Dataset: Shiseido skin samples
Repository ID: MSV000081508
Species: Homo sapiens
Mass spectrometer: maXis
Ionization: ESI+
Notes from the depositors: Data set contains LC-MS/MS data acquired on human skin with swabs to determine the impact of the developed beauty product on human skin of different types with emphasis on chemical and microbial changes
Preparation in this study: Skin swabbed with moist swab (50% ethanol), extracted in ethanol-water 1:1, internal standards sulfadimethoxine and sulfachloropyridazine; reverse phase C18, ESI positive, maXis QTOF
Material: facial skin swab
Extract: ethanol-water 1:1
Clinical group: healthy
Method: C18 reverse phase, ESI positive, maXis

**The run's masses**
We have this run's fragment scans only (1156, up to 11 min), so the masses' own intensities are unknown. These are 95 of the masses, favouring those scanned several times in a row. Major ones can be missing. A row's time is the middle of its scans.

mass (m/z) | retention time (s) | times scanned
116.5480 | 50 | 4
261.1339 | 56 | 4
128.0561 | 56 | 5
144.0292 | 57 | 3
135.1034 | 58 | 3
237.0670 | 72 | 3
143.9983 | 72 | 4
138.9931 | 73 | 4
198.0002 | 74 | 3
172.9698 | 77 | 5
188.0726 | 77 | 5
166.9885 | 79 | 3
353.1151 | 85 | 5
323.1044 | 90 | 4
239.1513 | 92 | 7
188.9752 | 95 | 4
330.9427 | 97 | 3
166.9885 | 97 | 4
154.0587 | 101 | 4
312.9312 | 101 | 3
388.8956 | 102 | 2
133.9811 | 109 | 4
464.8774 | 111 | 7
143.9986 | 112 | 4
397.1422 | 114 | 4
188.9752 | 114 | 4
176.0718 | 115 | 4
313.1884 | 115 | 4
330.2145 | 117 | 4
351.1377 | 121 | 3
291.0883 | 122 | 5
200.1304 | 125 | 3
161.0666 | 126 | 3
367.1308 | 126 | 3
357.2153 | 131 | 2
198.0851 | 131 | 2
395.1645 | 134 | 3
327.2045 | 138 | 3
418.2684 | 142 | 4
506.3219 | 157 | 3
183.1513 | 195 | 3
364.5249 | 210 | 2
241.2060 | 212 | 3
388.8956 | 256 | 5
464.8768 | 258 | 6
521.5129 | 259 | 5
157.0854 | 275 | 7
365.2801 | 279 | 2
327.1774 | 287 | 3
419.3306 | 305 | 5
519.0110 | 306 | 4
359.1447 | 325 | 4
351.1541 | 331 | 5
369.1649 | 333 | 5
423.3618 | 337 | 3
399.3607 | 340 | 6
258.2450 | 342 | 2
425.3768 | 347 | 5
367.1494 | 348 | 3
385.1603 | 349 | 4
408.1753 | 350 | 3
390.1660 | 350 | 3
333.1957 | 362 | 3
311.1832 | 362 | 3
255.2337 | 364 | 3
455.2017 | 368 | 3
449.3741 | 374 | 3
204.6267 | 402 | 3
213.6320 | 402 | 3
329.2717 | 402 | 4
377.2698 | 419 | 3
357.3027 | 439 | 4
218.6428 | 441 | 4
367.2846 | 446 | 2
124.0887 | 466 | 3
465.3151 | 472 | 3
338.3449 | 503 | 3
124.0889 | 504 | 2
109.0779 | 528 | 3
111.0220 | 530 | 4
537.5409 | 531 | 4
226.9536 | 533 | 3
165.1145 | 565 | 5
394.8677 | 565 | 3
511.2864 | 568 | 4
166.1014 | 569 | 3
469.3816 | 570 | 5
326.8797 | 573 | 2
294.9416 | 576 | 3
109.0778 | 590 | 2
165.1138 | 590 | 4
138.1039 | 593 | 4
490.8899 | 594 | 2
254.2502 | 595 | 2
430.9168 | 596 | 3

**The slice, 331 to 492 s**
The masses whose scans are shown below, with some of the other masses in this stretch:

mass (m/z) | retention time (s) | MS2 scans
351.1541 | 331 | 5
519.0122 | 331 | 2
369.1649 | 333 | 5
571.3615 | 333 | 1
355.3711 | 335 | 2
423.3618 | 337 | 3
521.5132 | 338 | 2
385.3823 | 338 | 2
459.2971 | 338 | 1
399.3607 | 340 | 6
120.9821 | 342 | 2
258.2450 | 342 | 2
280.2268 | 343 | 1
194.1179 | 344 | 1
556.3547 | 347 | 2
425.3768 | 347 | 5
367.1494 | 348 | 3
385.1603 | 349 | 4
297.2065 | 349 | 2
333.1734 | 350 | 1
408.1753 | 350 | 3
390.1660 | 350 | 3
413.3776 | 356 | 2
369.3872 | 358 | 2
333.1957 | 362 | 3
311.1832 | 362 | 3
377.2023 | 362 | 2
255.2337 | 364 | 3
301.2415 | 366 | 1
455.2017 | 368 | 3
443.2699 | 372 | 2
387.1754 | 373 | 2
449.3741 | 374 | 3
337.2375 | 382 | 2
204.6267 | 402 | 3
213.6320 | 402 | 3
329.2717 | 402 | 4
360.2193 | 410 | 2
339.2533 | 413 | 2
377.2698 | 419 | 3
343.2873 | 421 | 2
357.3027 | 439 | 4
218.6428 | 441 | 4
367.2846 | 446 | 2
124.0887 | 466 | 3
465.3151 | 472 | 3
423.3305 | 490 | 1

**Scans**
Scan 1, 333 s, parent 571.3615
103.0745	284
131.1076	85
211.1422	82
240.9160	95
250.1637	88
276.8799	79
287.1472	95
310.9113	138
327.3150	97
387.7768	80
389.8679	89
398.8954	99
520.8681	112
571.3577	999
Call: Not annotated.

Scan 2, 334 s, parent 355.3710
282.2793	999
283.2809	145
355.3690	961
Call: Ion formula probably C22H47N2O+. (p = 0.52).
Ranked candidates for C22H46N2O [M+H]+:
  N-[2-(diethylamino)ethyl]hexadecanamide, CCCCCCCCCCCCCCCC(=O)NCCN(CC)CC, p=0.10
  N-[3-(diethylamino)propyl]pentadecanamide, CCCCCCCCCCCCCCC(=O)NCCCN(CC)CC, p=0.03
  something else, p=0.87

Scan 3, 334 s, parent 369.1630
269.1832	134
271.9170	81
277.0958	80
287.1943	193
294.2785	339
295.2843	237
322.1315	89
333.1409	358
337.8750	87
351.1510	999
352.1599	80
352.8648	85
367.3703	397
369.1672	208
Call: Mass differences fit H2O to 351.1510, 2 H2O to 333.1409.

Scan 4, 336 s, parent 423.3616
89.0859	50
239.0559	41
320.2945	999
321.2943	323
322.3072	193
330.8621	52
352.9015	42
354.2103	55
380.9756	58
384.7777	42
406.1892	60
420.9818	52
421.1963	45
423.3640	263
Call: Ion formula probably C25H47N2O3+. A better scan would help confirm this. (p = 0.71).
Ranked candidates for C25H46N2O3 [M+H]+:
  CCCCCC=CCC=CCCCCCCCC(=O)NCCC[N+](C)(C)CC(=O)[O-], p=0.28
  something else, p=0.72

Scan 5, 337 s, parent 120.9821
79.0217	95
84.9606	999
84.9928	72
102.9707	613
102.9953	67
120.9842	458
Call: Probably not a sample metabolite as such: calcium adduct ion, CaCH5O4+. A better scan would help confirm this. (p = 0.78)

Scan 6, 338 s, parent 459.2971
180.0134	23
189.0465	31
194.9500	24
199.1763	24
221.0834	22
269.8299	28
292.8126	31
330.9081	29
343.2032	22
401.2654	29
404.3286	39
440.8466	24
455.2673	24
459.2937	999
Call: Ion formula probably C22H44NaO8+. Another ion of the same compound would help confirm this.

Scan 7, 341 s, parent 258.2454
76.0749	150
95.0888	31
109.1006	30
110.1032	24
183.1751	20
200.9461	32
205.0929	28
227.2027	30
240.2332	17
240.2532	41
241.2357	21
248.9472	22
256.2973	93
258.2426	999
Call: Mass differences fit H2O to 240.2332, CH5N to 227.2027. Ion formula probably C15H32NO2+. A better scan would help confirm this.

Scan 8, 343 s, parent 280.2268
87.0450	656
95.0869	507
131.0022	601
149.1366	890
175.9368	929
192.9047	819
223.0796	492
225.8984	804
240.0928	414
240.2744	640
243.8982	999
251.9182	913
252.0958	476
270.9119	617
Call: Ion formula probably C15H31NNaO2+. Another ion of the same compound would help confirm this.

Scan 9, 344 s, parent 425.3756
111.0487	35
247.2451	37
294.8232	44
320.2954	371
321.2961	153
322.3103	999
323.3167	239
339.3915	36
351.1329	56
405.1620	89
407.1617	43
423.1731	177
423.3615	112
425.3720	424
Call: Ion formula probably C25H49N2O3+. (p = 0.58).
Ranked candidates:
  CCCCCCCCC=CCCCCCCCC(=O)NCCC[N+](C)(C)CC(=O)[O-] as [M+H]+, p=0.43
  CCCCCCCCC=CCCCCCCCC(=O)NCCC[N+](C)(C)CC(=O)O as [M]+, p=0.05
  something else, p=0.52

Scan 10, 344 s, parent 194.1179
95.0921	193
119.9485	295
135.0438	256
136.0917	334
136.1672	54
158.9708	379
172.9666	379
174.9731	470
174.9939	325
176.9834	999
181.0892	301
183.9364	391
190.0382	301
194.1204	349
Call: Likely inorganic or metal-containing ion. A better scan would help confirm this. (p = 0.76)

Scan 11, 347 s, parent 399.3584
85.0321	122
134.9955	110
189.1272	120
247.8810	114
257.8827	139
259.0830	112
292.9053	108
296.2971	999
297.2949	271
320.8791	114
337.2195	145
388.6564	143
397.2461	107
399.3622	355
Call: Ion formula probably C23H47N2O3+.

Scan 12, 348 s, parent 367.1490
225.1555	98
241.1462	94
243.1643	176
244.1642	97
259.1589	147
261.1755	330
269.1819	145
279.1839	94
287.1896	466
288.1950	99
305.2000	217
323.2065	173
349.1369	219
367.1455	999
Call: Mass differences fit H2O to 349.1369, SO3 to 287.1896.

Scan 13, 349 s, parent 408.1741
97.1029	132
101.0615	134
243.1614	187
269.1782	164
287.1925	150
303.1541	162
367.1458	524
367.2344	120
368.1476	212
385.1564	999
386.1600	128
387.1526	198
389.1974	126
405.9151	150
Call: By mass alone: 101.0615 C5H9O2+, 97.1029 C7H13+.

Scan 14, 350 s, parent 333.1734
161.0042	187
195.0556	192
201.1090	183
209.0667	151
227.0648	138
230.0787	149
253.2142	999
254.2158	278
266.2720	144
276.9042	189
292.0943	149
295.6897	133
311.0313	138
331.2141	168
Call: Mass differences fit SO3 to 253.2142. Ion formula probably C14H30NaO5S+. A better scan would help confirm this. Much of the strong signal is not assigned to this ion.

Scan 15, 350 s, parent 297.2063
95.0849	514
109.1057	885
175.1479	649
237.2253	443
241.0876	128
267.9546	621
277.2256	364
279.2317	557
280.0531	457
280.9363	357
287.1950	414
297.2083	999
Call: Ion formula probably C15H30NaO4+. Another ion of the same compound would help confirm this.

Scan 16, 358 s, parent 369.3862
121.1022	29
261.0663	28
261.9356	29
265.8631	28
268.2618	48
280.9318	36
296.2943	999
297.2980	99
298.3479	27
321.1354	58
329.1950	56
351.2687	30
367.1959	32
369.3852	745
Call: Tentative formulas, best first: C23H49N2O+, score 0.11.

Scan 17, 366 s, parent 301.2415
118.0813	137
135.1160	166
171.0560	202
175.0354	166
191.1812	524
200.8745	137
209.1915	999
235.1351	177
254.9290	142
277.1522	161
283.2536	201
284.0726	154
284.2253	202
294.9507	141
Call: Ion formula probably C17H33O4+. A better scan would help confirm this. Much of the strong signal is not assigned to this ion.

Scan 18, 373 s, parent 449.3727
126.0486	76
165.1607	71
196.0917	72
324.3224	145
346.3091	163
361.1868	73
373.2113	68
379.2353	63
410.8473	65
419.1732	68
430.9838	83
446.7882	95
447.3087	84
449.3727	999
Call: Ion formula C25H50N2NaO3+; adduct and structure open. Another ion of the same compound would help confirm this.

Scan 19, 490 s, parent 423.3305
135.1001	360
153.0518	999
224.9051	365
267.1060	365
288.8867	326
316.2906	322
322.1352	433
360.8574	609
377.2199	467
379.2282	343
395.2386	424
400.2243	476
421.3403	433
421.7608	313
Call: By mass alone: 135.1001 C6H15O3+.

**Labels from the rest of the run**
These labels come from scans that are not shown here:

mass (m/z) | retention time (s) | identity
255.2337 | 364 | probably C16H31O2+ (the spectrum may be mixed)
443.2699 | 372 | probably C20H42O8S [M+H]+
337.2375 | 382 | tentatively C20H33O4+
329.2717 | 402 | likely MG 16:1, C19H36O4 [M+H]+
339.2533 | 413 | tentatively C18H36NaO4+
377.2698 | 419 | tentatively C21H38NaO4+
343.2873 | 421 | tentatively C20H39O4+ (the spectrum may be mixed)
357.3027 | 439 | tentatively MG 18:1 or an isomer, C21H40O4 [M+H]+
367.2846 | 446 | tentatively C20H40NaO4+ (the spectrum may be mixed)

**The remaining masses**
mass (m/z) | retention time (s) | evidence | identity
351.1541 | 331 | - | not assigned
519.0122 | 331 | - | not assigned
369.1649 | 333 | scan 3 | not assigned
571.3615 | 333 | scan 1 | not assigned
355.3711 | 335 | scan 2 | tentatively C22H47N2O+
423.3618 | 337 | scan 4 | tentatively C25H47N2O3+
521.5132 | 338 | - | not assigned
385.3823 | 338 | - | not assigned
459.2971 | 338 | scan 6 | tentatively C22H44NaO8+
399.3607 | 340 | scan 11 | tentatively C23H47N2O3+
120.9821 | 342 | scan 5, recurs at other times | probably a calcium adduct ion (perhaps background, or a peak's tail)
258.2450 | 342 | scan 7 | tentatively C15H32NO2+
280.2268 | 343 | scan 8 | tentatively C15H31NNaO2+
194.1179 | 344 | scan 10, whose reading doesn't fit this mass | not assigned
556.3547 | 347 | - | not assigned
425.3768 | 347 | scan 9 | tentatively C25H49N2O3+
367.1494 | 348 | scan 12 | not assigned
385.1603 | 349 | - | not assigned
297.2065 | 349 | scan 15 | tentatively C15H30NaO4+
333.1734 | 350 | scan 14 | tentatively C14H30NaO5S+ (the spectrum may be mixed)
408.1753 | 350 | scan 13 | not assigned
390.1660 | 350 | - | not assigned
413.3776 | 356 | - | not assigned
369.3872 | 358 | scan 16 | not assigned
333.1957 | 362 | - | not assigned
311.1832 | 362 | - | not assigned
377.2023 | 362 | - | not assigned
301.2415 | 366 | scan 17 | tentatively C17H33O4+ (the spectrum may be mixed)
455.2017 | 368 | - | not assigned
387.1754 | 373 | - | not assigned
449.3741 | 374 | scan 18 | probably C25H50N2NaO3+
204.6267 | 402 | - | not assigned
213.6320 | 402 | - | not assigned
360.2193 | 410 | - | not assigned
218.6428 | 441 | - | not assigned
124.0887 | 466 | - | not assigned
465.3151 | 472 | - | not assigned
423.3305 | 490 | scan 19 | not assigned